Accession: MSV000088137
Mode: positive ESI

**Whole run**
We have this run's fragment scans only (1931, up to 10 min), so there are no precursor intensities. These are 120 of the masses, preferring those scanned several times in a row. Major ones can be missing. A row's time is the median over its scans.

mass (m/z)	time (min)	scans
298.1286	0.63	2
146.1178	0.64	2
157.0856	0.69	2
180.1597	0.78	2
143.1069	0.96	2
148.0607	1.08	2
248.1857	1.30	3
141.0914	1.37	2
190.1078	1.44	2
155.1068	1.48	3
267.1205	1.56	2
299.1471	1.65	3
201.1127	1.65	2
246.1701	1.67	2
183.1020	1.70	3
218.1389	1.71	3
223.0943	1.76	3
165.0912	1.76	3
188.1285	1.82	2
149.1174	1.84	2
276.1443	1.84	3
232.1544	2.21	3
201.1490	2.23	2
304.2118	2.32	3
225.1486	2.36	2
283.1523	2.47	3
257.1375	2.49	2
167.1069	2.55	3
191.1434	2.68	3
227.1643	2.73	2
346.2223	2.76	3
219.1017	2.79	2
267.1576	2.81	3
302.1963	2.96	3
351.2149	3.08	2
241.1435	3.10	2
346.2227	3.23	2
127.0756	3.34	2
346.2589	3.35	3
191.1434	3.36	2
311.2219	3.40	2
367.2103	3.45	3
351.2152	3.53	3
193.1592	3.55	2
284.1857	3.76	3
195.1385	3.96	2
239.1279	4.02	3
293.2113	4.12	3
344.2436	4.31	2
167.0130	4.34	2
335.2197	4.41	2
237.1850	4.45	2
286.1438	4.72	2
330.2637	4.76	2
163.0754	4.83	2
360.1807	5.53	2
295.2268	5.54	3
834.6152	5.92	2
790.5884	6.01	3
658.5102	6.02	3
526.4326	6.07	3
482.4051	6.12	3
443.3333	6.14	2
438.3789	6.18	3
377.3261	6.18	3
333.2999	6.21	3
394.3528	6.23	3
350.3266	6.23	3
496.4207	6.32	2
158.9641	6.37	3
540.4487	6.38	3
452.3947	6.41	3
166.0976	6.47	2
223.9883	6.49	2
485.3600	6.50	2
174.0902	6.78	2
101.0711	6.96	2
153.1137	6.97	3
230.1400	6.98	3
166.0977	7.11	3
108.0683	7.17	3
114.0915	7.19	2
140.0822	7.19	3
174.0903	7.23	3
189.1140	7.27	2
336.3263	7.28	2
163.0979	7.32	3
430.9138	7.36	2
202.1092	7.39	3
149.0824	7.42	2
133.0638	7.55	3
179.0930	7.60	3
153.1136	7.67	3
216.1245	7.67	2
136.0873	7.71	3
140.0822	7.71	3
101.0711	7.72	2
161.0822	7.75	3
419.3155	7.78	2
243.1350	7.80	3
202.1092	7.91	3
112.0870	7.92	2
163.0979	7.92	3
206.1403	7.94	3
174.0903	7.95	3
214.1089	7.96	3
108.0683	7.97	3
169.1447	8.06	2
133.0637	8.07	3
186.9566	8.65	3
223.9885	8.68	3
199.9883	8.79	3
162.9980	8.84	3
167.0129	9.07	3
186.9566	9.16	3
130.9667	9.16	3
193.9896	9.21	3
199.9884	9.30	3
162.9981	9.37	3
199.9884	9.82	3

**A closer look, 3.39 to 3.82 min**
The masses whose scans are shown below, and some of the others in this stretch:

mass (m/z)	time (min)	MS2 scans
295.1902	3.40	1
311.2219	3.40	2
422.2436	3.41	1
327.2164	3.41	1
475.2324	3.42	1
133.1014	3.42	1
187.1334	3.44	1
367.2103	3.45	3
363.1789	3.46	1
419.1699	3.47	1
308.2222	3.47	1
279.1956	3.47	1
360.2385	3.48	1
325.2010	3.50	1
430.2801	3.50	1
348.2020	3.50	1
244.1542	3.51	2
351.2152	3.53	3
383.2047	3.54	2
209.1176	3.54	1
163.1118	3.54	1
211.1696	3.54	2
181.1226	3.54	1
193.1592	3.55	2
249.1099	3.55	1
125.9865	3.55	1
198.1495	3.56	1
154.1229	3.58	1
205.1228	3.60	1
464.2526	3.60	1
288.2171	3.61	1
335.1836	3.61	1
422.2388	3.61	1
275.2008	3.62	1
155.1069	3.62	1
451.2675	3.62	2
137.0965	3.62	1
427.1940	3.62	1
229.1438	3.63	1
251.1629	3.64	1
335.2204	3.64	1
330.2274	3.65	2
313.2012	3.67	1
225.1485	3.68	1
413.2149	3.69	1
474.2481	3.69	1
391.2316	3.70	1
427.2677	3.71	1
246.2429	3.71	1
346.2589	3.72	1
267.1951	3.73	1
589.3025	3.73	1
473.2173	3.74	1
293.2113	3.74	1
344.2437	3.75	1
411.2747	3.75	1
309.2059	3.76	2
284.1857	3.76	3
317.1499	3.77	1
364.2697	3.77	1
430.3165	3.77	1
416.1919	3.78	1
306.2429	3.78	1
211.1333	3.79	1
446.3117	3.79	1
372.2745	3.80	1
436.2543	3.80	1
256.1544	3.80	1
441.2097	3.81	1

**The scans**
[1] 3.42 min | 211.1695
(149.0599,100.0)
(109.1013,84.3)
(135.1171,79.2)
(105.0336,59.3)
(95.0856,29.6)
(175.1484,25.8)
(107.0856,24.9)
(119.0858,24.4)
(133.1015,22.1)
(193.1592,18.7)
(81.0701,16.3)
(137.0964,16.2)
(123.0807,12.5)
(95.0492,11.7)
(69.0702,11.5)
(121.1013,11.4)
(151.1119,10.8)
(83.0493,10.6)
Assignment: C13H23O2+; most likely C13H22O2 as [M+H]+. No structure assigned. Estimated probability 0.98.
Fragment ions:
193.1592 C13H21O+ (H2O lost)
175.1484 C13H19+ (2 H2O lost)
151.1119 C10H15O+ (C3H8O lost)
137.0964 C9H13O+ (C4H10O lost)
135.1171 C10H15+ (C3H8O2 lost)
133.1015 C10H13+
123.0807 C8H11O+ (C5H12O lost)
121.1013 C9H13+ (C4H10O2 lost)
109.1013 C8H13+
107.0856 C8H11+
95.0856 C7H11+
95.0492 C6H7O+
83.0493 C5H7O+
81.0701 C6H9+
69.0702 C5H9+

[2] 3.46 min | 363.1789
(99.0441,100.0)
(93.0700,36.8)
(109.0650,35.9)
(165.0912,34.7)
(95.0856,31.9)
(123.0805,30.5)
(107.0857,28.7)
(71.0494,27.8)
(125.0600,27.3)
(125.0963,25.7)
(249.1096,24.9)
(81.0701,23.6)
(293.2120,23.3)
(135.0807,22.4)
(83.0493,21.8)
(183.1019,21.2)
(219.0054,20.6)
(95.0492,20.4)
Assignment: Small ions: 165.0912 C10H13O2+, 135.0807 C9H11O+, 125.0963 C8H13O+, 125.0600 C7H9O2+, 123.0805 C8H11O+, 109.0650 C7H9O+, 107.0857 C8H11+, 99.0441 C5H7O2+, 95.0856 C7H11+, 95.0492 C6H7O+, 93.0700 C7H9+, 83.0493 C5H7O+, 81.0701 C6H9+, 71.0494 C4H7O+. Formula: undetermined. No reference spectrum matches.

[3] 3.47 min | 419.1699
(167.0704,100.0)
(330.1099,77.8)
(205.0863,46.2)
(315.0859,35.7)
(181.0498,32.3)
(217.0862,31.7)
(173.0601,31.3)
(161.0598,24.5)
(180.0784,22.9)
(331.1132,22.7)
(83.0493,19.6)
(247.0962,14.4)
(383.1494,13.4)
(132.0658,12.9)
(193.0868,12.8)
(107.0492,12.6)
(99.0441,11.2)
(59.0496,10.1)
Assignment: Tentatively syringaresinol, COc1cc(C2OCC3C(c4cc(OC)c(O)c(OC)c4)OCC23)cc(OC)c1O (C22H26O8, [M+H]+). Estimated probability 0.63.
Structure candidates for C22H26O8 [M+H]+, most likely first:
syringaresinol, COc1cc(C2OCC3C(c4cc(OC)c(O)c(OC)c4)OCC23)cc(OC)c1O 63%
other 37%
Fragment ions:
383.1494 C22H23O6+ (2 H2O lost)
330.1099 C18H18O6+•
315.0859 C17H15O6+
247.0962 C14H15O4+
217.0862 C13H13O3+
205.0863 C12H13O3+
193.0868 C11H13O3+
181.0498 C9H9O4+
180.0784 C10H12O3+•
173.0601 C11H9O2+
167.0704 C9H11O3+
161.0598 C10H9O2+
107.0492 C7H7O+
99.0441 C5H7O2+
83.0493 C5H7O+
59.0496 C3H7O+

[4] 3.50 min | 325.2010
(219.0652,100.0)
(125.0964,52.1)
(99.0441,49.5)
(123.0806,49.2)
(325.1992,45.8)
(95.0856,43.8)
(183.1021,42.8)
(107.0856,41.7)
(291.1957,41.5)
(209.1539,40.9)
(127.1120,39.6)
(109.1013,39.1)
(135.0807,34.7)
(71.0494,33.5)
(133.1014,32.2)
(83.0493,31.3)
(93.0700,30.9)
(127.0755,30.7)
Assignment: The ion is C18H29O5+. Estimated probability 1.00.
Fragment ions:
325.1992 precursor
209.1539 C13H21O2+
183.1021 C10H15O3+
135.0807 C9H11O+
133.1014 C10H13+
127.1120 C8H15O+
127.0755 C7H11O2+
125.0964 C8H13O+
123.0806 C8H11O+
109.1013 C8H13+
107.0856 C8H11+
99.0441 C5H7O2+
95.0856 C7H11+
93.0700 C7H9+
83.0493 C5H7O+
71.0494 C4H7O+

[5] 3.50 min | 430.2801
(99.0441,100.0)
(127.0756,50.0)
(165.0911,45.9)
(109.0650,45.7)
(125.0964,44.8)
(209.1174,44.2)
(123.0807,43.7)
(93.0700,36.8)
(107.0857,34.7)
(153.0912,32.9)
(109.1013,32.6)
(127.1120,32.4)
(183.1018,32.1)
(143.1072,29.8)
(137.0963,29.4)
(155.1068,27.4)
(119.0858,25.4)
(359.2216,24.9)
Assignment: Tentative composition C22H40NO7+. The call may need more than this one scan. Estimated probability 0.54.
Fragment ions:
359.2216 C22H31O4+
209.1174 C12H17O3+
183.1018 C10H15O3+
165.0911 C10H13O2+
155.1068 C9H15O2+
153.0912 C9H13O2+
143.1072 C8H15O2+
137.0963 C9H13O+
127.1120 C8H15O+
127.0756 C7H11O2+
125.0964 C8H13O+
123.0807 C8H11O+
119.0858 C9H11+
109.1013 C8H13+
109.0650 C7H9O+
107.0857 C8H11+
99.0441 C5H7O2+
93.0700 C7H9+

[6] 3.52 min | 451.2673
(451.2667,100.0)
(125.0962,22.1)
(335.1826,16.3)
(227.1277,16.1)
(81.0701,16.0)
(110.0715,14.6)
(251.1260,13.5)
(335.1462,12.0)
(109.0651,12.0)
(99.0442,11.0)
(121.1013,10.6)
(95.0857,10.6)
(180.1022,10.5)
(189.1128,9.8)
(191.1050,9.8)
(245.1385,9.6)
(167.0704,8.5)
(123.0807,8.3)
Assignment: Small ions: 125.0962 C8H13O+, 123.0807 C8H11O+, 121.1013 C9H13+, 110.0715 C5H8N3+, 109.0651 C7H9O+, 99.0442 C5H7O2+, 95.0857 C7H11+, 81.0701 C6H9+. Possible markers: 110.0715 (histidine immonium). Tentative formulas, best first: C23H40NaO7+, score 0.39. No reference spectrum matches.

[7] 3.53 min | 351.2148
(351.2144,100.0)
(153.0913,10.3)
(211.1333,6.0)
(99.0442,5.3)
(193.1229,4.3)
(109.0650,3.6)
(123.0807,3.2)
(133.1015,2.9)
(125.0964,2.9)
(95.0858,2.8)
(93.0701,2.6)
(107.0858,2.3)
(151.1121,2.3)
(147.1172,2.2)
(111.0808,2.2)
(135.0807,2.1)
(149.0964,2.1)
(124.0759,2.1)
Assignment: Tentative composition C18H32NaO5+. This scan alone may not settle the call. Estimated probability 0.74.
Fragment ions:
351.2144 precursor
211.1333 C12H19O3+
193.1229 C12H17O2+
153.0913 C9H13O2+
151.1121 C10H15O+
149.0964 C10H13O+
147.1172 C11H15+
135.0807 C9H11O+
133.1015 C10H13+
125.0964 C8H13O+
123.0807 C8H11O+
111.0808 C7H11O+
109.0650 C7H9O+
107.0858 C8H11+
99.0442 C5H7O2+
95.0858 C7H11+
93.0701 C7H9+

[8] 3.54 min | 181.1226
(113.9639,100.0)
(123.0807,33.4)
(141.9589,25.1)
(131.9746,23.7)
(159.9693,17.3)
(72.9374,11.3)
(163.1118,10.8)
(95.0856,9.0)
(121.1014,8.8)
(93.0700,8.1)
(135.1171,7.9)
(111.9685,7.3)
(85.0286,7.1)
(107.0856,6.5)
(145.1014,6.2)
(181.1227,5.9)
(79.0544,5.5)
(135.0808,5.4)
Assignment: C11H17O2+; most likely C11H16O2 as [M+H]+. No structure assigned. Some main peaks are unassigned, so the spectrum may be mixed.

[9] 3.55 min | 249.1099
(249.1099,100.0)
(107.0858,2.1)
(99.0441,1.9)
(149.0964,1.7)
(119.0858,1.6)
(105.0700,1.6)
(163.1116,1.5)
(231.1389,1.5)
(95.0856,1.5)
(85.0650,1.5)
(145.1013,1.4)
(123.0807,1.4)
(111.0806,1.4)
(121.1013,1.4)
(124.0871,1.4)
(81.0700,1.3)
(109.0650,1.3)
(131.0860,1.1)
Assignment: C12H18NaO4+; most likely C12H18O4 as [M+Na]+. No structure assigned. This scan alone may not settle the call. Estimated probability 0.75.
Fragment ions:
249.1099 precursor
163.1116 C11H15O+ (CH3NaO3 lost)
149.0964 C10H13O+
145.1013 C11H13+
131.0860 C10H11+
123.0807 C8H11O+
121.1013 C9H13+
119.0858 C9H11+
111.0806 C7H11O+
109.0650 C7H9O+
107.0858 C8H11+
105.0700 C8H9+
99.0441 C5H7O2+
95.0856 C7H11+
85.0650 C5H9O+
81.0700 C6H9+

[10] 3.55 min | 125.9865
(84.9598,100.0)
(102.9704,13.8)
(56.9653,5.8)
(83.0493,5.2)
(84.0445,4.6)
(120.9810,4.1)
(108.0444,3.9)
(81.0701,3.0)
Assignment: Likely calcium adduct ion: CaC3H4NO2+. Estimated probability 0.65.

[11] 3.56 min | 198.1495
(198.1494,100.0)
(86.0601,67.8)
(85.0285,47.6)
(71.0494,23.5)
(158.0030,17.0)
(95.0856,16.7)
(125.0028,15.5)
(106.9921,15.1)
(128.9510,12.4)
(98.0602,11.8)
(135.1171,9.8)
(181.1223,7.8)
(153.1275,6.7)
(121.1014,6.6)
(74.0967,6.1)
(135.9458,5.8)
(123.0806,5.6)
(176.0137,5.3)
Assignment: Appears at about the same time as scan 8, and together they fit one molecule, C11H16O2, as [M+H]+ there and [M+NH4]+ here. The ion is then C11H20NO2+.
Fragment ions:
198.1494 precursor
181.1223 C11H17O2+ (NH3 lost)
153.1275 C10H17O+ (CH3NO lost)
135.1171 C10H15+ (CH5NO2 lost)
123.0806 C8H11O+ (C3H9NO lost)
121.1014 C9H13+ (C2H7NO2 lost)
98.0602 C5H8NO+
95.0856 C7H11+
86.0601 C4H8NO+
85.0285 C4H5O2+
74.0967 C4H12N+
71.0494 C4H7O+

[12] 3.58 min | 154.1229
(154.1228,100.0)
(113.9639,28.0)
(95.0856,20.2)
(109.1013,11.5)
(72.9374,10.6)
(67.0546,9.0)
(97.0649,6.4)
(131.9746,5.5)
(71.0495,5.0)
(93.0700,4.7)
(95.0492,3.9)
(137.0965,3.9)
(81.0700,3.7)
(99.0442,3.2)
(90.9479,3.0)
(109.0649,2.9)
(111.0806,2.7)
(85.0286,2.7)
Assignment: Tentative composition C9H16NO+. Estimated probability 0.59.
Fragment ions:
154.1228 precursor
137.0965 C9H13O+ (NH3 lost)
111.0806 C7H11O+ (C2H5N lost)
109.1013 C8H13+ (CH3NO lost)
109.0649 C7H9O+ (C2H7N lost)
97.0649 C6H9O+ (C3H7N lost)
95.0856 C7H11+ (C2H5NO lost)
95.0492 C6H7O+ (C3H9N lost)
93.0700 C7H9+ (C2H7NO lost)
81.0700 C6H9+ (C3H7NO lost)
71.0495 C4H7O+ (C5H9N lost)
67.0546 C5H7+ (C4H9NO lost)

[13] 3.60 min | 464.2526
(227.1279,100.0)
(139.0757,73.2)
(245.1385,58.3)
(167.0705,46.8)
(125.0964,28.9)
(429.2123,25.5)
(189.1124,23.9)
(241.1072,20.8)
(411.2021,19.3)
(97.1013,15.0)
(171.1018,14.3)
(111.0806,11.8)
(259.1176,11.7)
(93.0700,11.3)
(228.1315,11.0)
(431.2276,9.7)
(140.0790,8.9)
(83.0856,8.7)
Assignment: Small ions: 171.1018 C9H15O3+, 167.0705 C9H11O3+, 139.0757 C8H11O2+, 125.0964 C8H13O+, 111.0806 C7H11O+, 97.1013 C7H13+, 93.0700 C7H9+, 83.0856 C6H11+. Formula: undetermined. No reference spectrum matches.

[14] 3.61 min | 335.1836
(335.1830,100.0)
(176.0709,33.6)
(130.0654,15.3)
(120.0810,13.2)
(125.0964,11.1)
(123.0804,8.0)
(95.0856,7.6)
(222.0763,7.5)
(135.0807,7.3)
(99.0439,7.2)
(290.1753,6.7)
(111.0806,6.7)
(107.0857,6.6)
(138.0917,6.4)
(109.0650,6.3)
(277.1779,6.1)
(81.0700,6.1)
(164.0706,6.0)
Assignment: Small ions: 138.0917 C8H12NO+, 135.0807 C9H11O+, 130.0654 C9H8N+, 125.0964 C8H13O+, 123.0804 C8H11O+, 120.0810 C8H10N+, 111.0806 C7H11O+, 109.0650 C7H9O+, 107.0857 C8H11+, 99.0439 C5H7O2+, 95.0856 C7H11+, 81.0700 C6H9+. Possible markers: 130.0654 (indole methylene), 120.0810 (phenylalanine immonium). Formula: undetermined. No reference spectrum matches.

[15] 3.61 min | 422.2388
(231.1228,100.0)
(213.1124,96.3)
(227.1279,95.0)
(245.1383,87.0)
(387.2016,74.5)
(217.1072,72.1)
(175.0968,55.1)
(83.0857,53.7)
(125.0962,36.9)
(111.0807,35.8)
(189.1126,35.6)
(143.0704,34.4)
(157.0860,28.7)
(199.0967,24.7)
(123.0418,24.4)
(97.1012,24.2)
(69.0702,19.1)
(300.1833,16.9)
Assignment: Tentative composition C19H36NO9+.
Fragment ions:
387.2016 C19H31O8+ (H2O + NH3 lost)
245.1383 C12H21O5+
231.1228 C11H19O5+
227.1279 C12H19O4+
217.1072 C10H17O5+
213.1124 C11H17O4+
199.0967 C10H15O4+
189.1126 C9H17O4+
175.0968 C8H15O4+
157.0860 C8H13O3+
143.0704 C7H11O3+
125.0962 C8H13O+
111.0807 C7H11O+
97.1012 C7H13+
83.0857 C6H11+
69.0702 C5H9+

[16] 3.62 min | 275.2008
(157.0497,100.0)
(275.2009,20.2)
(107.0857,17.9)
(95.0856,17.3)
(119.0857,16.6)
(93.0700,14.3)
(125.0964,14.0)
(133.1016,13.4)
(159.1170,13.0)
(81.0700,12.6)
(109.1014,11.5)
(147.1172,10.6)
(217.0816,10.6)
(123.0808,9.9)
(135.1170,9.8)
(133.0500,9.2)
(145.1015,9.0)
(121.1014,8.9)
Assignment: The ion is C18H27O2+. Another ion of the same compound would help confirm this. Estimated probability 0.96.
Fragment ions:
275.2009 precursor
159.1170 C12H15+
147.1172 C11H15+
145.1015 C11H13+
135.1170 C10H15+
133.1016 C10H13+
125.0964 C8H13O+
123.0808 C8H11O+
121.1014 C9H13+
119.0857 C9H11+
109.1014 C8H13+
107.0857 C8H11+
95.0856 C7H11+
93.0700 C7H9+
81.0700 C6H9+

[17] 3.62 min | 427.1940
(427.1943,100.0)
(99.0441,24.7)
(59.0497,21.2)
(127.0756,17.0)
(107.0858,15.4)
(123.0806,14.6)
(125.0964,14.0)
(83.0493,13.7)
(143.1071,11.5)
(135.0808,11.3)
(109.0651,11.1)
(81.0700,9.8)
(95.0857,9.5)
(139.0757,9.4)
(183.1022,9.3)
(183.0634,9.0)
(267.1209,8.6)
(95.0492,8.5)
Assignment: Tentative composition C19H32NaO9+. This scan alone may not settle the call. Estimated probability 0.70.
Fragment ions:
427.1943 precursor
267.1209 C12H20NaO5+
183.1022 C10H15O3+
183.0634 C7H12NaO4+
143.1071 C8H15O2+
139.0757 C8H11O2+
135.0808 C9H11O+
127.0756 C7H11O2+
125.0964 C8H13O+
123.0806 C8H11O+
109.0651 C7H9O+
107.0858 C8H11+
99.0441 C5H7O2+
95.0857 C7H11+
95.0492 C6H7O+
83.0493 C5H7O+
81.0700 C6H9+
59.0497 C3H7O+

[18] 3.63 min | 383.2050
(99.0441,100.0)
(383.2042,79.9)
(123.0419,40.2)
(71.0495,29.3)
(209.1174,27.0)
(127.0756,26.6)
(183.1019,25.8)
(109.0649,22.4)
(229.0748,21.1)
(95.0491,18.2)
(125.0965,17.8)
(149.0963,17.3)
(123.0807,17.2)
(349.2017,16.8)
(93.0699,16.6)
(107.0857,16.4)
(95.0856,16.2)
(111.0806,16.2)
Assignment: Tentative composition C18H32NaO7+. The call may need more than this one scan. Estimated probability 0.65.
Structure candidates for C18H32O7 [M+Na]+, most likely first:
Tributyl citrate, CCCCOC(=O)CC(O)(CC(=O)OCCCC)C(=O)OCCCC 43%
other 57%
Fragment ions:
383.2042 precursor
209.1174 C12H17O3+
183.1019 C10H15O3+
149.0963 C10H13O+
127.0756 C7H11O2+
125.0965 C8H13O+
123.0807 C8H11O+
123.0419 C5H8NaO2+
111.0806 C7H11O+
109.0649 C7H9O+
107.0857 C8H11+
99.0441 C5H7O2+
95.0856 C7H11+
95.0491 C6H7O+
93.0699 C7H9+
71.0495 C4H7O+

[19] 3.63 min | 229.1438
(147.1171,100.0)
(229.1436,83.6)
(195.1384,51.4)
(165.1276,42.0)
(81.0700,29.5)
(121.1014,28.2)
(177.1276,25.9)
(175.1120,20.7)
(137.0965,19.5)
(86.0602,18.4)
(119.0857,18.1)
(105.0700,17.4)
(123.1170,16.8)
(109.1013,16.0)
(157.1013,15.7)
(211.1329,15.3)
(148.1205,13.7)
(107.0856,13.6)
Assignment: Tentatively the lipid FA 12:2;O2 (C12H20O4, [M+H]+). Estimated probability 0.66.
Fragment ions:
229.1436 precursor
211.1329 C12H19O3+ (H2O lost)
175.1120 C12H15O+ (3 H2O lost)
165.1276 C11H17O+ (CH2O2 + H2O lost)
157.1013 C12H13+
147.1171 C11H15+
137.0965 C9H13O+ (C3H8O3 lost)
123.1170 C9H15+
121.1014 C9H13+
119.0857 C9H11+
109.1013 C8H13+
107.0856 C8H11+
105.0700 C8H9+
81.0700 C6H9+

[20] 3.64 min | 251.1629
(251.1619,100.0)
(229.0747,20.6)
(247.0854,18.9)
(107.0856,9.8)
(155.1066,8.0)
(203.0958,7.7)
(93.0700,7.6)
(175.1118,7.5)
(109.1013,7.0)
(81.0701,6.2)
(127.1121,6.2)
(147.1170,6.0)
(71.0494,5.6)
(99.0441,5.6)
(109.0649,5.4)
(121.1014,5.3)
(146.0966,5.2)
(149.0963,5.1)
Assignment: Tentative composition C13H24NaO3+. This scan alone may not settle the call. Estimated probability 0.64.
Fragment ions:
251.1619 precursor
155.1066 C9H15O2+ (C4H9NaO lost)
149.0963 C10H13O+
147.1170 C11H15+
127.1121 C8H15O+
121.1014 C9H13+
109.1013 C8H13+
109.0649 C7H9O+
107.0856 C8H11+
99.0441 C5H7O2+
93.0700 C7H9+
81.0701 C6H9+
71.0494 C4H7O+

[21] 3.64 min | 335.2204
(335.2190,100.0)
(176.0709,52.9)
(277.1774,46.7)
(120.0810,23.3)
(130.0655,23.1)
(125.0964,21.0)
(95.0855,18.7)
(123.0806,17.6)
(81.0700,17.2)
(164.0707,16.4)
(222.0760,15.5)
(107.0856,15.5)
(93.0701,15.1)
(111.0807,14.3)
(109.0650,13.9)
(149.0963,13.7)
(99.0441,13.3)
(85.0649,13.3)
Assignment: Small ions: 149.0963 C10H13O+, 130.0655 C9H8N+, 125.0964 C8H13O+, 123.0806 C8H11O+, 120.0810 C8H10N+, 111.0807 C7H11O+, 109.0650 C7H9O+, 107.0856 C8H11+, 99.0441 C5H7O2+, 95.0855 C7H11+, 93.0701 C7H9+, 85.0649 C5H9O+, 81.0700 C6H9+. Possible markers: 130.0655 (indole methylene), 120.0810 (phenylalanine immonium). Formula: undetermined. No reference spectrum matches.

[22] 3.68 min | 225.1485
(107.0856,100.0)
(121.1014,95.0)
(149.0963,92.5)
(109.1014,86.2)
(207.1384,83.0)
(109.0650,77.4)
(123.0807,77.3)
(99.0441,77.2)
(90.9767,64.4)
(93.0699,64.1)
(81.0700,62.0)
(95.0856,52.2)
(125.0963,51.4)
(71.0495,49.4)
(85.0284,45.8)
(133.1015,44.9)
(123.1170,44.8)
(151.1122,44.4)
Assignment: The ion is C13H21O3+. Estimated probability 1.00.
Fragment ions:
207.1384 C13H19O2+ (H2O lost)
151.1122 C10H15O+ (C3H6O2 lost)
149.0963 C10H13O+ (C3H8O2 lost)
133.1015 C10H13+ (C3H8O3 lost)
125.0963 C8H13O+
123.1170 C9H15+
123.0807 C8H11O+
121.1014 C9H13+
109.1014 C8H13+
109.0650 C7H9O+
107.0856 C8H11+
99.0441 C5H7O2+
95.0856 C7H11+
93.0699 C7H9+
85.0284 C4H5O2+
81.0700 C6H9+
71.0495 C4H7O+

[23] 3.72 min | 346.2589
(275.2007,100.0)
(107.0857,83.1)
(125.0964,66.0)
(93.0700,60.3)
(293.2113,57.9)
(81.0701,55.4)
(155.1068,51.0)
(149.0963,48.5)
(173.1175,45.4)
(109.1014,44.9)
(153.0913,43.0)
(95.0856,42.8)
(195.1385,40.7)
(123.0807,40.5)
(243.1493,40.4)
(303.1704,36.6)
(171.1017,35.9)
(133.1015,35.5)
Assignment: C18H36NO5+; most likely C18H32O5 as [M+NH4]+. No structure assigned. Estimated probability 0.99. Likely class: Fatty Acyls.
Fragment ions:
293.2113 C18H29O3+ (2 H2O + NH3 lost)
275.2007 C18H27O2+
173.1175 C9H17O3+
171.1017 C9H15O3+
155.1068 C9H15O2+
153.0913 C9H13O2+
149.0963 C10H13O+
133.1015 C10H13+
125.0964 C8H13O+
123.0807 C8H11O+
109.1014 C8H13+
107.0857 C8H11+
95.0856 C7H11+
93.0700 C7H9+
81.0701 C6H9+

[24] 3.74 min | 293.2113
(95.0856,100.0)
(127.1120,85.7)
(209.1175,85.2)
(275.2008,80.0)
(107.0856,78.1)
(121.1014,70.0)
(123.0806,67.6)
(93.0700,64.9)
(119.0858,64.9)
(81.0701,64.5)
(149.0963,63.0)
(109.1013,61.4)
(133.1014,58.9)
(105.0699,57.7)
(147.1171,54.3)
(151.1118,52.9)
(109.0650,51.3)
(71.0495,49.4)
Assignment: Appears at about the same time as scan 23, and the two masses fit one molecule, C18H32O5, as [M+NH4]+ there and [M+H-2H2O]+ here. That would make the ion C18H29O3+.
Fragment ions:
275.2008 C18H27O2+ (H2O lost)
209.1175 C12H17O3+ (C6H12 lost)
151.1118 C10H15O+
149.0963 C10H13O+
147.1171 C11H15+
133.1014 C10H13+
127.1120 C8H15O+
123.0806 C8H11O+
121.1014 C9H13+
119.0858 C9H11+
109.1013 C8H13+
109.0650 C7H9O+
107.0856 C8H11+
105.0699 C8H9+
95.0856 C7H11+
93.0700 C7H9+
81.0701 C6H9+
71.0495 C4H7O+

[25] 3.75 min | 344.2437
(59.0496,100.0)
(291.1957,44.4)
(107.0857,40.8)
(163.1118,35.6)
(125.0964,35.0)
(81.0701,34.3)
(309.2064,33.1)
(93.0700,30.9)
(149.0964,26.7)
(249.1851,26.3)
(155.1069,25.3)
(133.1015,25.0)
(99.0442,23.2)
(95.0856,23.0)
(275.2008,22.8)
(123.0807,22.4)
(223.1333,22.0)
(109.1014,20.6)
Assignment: C18H34NO5+; most likely C18H30O5 as [M+NH4]+. No structure assigned. Estimated probability 0.97.
Fragment ions:
309.2064 C18H29O4+ (H2O + NH3 lost)
291.1957 C18H27O3+ (2 H2O + NH3 lost)
249.1851 C16H25O2+
163.1118 C11H15O+
155.1069 C9H15O2+
149.0964 C10H13O+
133.1015 C10H13+
125.0964 C8H13O+
123.0807 C8H11O+
109.1014 C8H13+
107.0857 C8H11+
99.0442 C5H7O2+
95.0856 C7H11+
93.0700 C7H9+
81.0701 C6H9+
59.0496 C3H7O+

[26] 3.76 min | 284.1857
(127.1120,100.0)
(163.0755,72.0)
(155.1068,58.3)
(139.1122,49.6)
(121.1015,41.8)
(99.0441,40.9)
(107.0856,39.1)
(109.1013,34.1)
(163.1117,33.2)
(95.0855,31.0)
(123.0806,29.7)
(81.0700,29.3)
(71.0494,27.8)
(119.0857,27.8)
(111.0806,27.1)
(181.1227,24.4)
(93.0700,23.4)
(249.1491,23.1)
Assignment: The ion is C15H26NO4+. Estimated probability 0.98. Likely class: Benzene and substituted derivatives.
Fragment ions:
249.1491 C15H21O3+ (H2O + NH3 lost)
181.1227 C11H17O2+
163.1117 C11H15O+
155.1068 C9H15O2+
139.1122 C9H15O+
127.1120 C8H15O+
123.0806 C8H11O+
121.1015 C9H13+
119.0857 C9H11+
111.0806 C7H11O+
109.1013 C8H13+
107.0856 C8H11+
99.0441 C5H7O2+
95.0855 C7H11+
93.0700 C7H9+
81.0700 C6H9+
71.0494 C4H7O+

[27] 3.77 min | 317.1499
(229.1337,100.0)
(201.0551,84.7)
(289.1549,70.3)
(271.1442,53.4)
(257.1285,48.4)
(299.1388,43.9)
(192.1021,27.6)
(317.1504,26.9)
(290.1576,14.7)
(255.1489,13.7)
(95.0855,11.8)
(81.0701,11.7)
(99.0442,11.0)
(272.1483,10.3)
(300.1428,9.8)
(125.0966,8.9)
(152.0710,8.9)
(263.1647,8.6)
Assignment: C17H21N2O4+; most likely C17H20N2O4 as [M+H]+. No structure assigned. Estimated probability 0.79.
Fragment ions:
317.1504 precursor
299.1388 C17H19N2O3+ (H2O lost)
289.1549 C16H21N2O3+ (CO lost)
271.1442 C16H19N2O2+ (CH2O2 lost)
257.1285 C15H17N2O2+ (C2H4O2 lost)
255.1489 C16H19N2O+ (CH2O3 lost)
229.1337 C14H17N2O+ (C3H4O3 lost)
201.0551 C12H9O3+
192.1021 C11H14NO2+
152.0710 C8H10NO2+
125.0966 C8H13O+
99.0442 C5H7O2+
95.0855 C7H11+
81.0701 C6H9+

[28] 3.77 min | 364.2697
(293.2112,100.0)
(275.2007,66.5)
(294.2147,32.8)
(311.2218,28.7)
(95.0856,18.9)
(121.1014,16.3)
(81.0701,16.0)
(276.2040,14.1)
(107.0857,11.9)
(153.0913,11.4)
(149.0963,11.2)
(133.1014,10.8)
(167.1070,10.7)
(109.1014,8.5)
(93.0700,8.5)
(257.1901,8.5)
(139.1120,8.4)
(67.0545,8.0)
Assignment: C18H38NO6+; most likely C18H34O6 as [M+NH4]+. No structure assigned. Estimated probability 0.96. Likely class: Fatty Acyls.
Structure candidates for C18H34O6 [M+NH4]+, most likely first:
Phloionic acid, O=C(O)CCCCCCCC(O)C(O)CCCCCCCC(=O)O 46%
other 54%
Fragment ions:
311.2218 C18H31O4+ (2 H2O + NH3 lost)
293.2112 C18H29O3+
275.2007 C18H27O2+
167.1070 C10H15O2+
153.0913 C9H13O2+
149.0963 C10H13O+
139.1120 C9H15O+
133.1014 C10H13+
121.1014 C9H13+
109.1014 C8H13+
107.0857 C8H11+
95.0856 C7H11+
93.0700 C7H9+
81.0701 C6H9+
67.0545 C5H7+

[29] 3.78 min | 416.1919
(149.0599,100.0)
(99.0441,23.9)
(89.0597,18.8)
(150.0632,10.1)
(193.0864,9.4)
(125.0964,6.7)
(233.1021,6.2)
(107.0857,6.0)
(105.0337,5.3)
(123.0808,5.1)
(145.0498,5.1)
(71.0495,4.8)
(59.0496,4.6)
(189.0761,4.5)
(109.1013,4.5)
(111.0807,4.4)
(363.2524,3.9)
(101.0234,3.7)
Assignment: C19H30NO9+; most likely C19H26O9 as [M+NH4]+. No structure assigned. Estimated probability 0.93.
Structure candidates for C19H26O9 [M+NH4]+, most likely first:
O=C(CCC(=O)OCCOCCOC(=O)c1ccccc1)OCCOCCO (in silico) 21%
other 79%
Fragment ions:
233.1021 C10H17O6+
193.0864 C11H13O3+
189.0761 C8H13O5+
149.0599 C9H9O2+
145.0498 C6H9O4+
125.0964 C8H13O+
123.0808 C8H11O+
111.0807 C7H11O+
109.1013 C8H13+
107.0857 C8H11+
105.0337 C7H5O+
99.0441 C5H7O2+
89.0597 C4H9O2+
71.0495 C4H7O+
59.0496 C3H7O+

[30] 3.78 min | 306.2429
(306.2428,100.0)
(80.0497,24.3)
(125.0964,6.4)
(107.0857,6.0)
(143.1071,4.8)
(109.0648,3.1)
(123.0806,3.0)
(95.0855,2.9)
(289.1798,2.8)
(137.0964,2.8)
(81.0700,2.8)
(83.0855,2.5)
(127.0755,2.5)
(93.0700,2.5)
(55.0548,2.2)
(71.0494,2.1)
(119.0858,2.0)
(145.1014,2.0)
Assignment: The ion is C19H32NO2+. Estimated probability 1.00.
Fragment ions:
306.2428 precursor
145.1014 C11H13+
143.1071 C8H15O2+
137.0964 C9H13O+
127.0755 C7H11O2+
125.0964 C8H13O+
123.0806 C8H11O+
119.0858 C9H11+
109.0648 C7H9O+
107.0857 C8H11+
95.0855 C7H11+
93.0700 C7H9+
83.0855 C6H11+
81.0700 C6H9+
80.0497 C5H6N+
71.0494 C4H7O+
55.0548 C4H7+

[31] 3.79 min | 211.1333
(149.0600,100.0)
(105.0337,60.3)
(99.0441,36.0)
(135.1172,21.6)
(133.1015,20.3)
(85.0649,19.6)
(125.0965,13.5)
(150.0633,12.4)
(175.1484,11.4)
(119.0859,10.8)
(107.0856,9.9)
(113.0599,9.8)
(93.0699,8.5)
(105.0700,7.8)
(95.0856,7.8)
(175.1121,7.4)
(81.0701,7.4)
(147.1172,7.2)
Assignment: The ion is C12H19O3+. Estimated probability 1.00.
Fragment ions:
175.1121 C12H15O+ (2 H2O lost)
149.0600 C9H9O2+
147.1172 C11H15+ (CH2O2 + H2O lost)
135.1172 C10H15+ (C2H4O3 lost)
133.1015 C10H13+ (C2H6O3 lost)
125.0965 C8H13O+ (C4H6O2 lost)
119.0859 C9H11+ (C3H8O3 lost)
113.0599 C6H9O2+ (C6H10O lost)
107.0856 C8H11+
105.0700 C8H9+
105.0337 C7H5O+
99.0441 C5H7O2+
95.0856 C7H11+
93.0699 C7H9+
85.0649 C5H9O+
81.0701 C6H9+

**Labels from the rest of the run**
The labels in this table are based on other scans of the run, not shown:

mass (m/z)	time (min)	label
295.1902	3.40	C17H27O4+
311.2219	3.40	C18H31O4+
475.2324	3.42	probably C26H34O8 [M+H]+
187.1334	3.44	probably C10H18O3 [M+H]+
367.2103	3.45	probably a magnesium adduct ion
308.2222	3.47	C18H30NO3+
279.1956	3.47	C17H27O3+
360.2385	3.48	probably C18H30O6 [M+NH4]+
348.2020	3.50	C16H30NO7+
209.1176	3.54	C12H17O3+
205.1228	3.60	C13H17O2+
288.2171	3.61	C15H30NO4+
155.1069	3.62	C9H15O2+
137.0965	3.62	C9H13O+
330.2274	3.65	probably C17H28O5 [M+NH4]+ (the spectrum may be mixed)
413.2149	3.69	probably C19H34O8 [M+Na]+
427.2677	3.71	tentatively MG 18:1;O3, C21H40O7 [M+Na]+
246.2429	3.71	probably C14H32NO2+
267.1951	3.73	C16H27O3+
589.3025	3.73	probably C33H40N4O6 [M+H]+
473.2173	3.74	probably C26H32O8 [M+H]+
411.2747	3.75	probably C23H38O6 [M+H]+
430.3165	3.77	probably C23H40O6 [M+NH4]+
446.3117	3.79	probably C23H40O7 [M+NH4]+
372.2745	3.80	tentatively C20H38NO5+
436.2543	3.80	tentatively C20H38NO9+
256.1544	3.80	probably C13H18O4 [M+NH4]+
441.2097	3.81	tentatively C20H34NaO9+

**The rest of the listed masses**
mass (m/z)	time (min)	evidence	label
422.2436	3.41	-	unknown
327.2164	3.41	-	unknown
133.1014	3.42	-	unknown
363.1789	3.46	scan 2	unknown
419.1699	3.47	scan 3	tentatively syringaresinol, C22H26O8 [M+H]+
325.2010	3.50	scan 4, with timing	probably [M+H-H2O]+ of the molecule that gives 360.2385 (C18H30O6)
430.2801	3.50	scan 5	tentatively C22H40NO7+
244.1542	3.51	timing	probably [M+NH4]+ of the molecule that gives 249.1099 (C12H18O4)
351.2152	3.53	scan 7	tentatively C18H32NaO5+
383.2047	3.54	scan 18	tentatively C18H32NaO7+
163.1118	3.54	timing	probably [M+H-H2O]+ of the molecule that gives 181.1226 (C11H16O2)
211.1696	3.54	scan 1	probably C13H22O2 [M+H]+
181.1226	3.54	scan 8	probably C11H16O2 [M+H]+ (the spectrum may be mixed)
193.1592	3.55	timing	probably [M+H-H2O]+ of the molecule that gives 211.1696 (C13H22O2)
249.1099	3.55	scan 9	probably C12H18O4 [M+Na]+
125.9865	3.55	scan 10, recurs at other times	probably a calcium adduct ion (perhaps background, or a peak's tail)
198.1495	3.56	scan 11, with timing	probably [M+NH4]+ of the molecule that gives 181.1226 (C11H16O2)
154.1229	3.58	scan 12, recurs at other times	tentatively C9H16NO+ (perhaps background, or a peak's tail)
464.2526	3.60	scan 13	unknown
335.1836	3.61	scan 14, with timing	probably [M+Na]+ of the molecule that gives 330.2274 (C17H28O5)
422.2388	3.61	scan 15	tentatively C19H36NO9+
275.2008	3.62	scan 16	probably C18H27O2+
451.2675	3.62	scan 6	unknown
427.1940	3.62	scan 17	tentatively C19H32NaO9+
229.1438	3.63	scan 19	tentatively FA 12:2;O2, C12H20O4 [M+H]+
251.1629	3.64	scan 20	tentatively C13H24NaO3+
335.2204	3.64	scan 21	unknown
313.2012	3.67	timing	probably [M+H]+ of the molecule that gives 330.2274 (C17H28O5)
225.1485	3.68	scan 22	C13H21O3+
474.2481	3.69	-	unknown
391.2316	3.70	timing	probably [M+H]+ of the molecule that gives 413.2149 (C19H34O8)
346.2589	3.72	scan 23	probably C18H32O5 [M+NH4]+
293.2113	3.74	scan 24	C18H29O3+
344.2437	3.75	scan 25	probably C18H30O5 [M+NH4]+
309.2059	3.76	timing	probably [M+H-H2O]+ of the molecule that gives 344.2437 (C18H30O5)
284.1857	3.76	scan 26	C15H26NO4+
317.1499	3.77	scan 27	probably C17H20N2O4 [M+H]+
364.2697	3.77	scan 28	probably C18H34O6 [M+NH4]+
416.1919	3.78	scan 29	probably C19H26O9 [M+NH4]+
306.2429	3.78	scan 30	C19H32NO2+
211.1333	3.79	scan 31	C12H19O3+

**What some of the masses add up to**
- At 3.48 min, 2 masses probably come from one molecule, C18H30O6: 360.2385 [M+NH4]+ and 325.2010 [M+H-H2O]+.
- At 3.54 min, 2 masses probably come from one molecule, C13H22O2: 211.1696 [M+H]+ and 193.1592 [M+H-H2O]+.
- At 3.54 min, 3 masses probably come from one molecule, C11H16O2: 181.1226 [M+H]+, 198.1495 [M+NH4]+ and 163.1118 [M+H-H2O]+.
- At 3.55 min, 2 masses probably come from one molecule, C12H18O4: 249.1099 [M+Na]+ and 244.1542 [M+NH4]+.
- At 3.65 min, 3 masses probably come from one molecule, C17H28O5: 330.2274 [M+NH4]+, 313.2012 [M+H]+ and 335.1836 [M+Na]+.
- At 3.69 min, 2 masses probably come from one molecule, C19H34O8: 413.2149 [M+Na]+ and 391.2316 [M+H]+.
- At 3.75 min, 2 masses probably come from one molecule, C18H30O5: 344.2437 [M+NH4]+ and 309.2059 [M+H-H2O]+.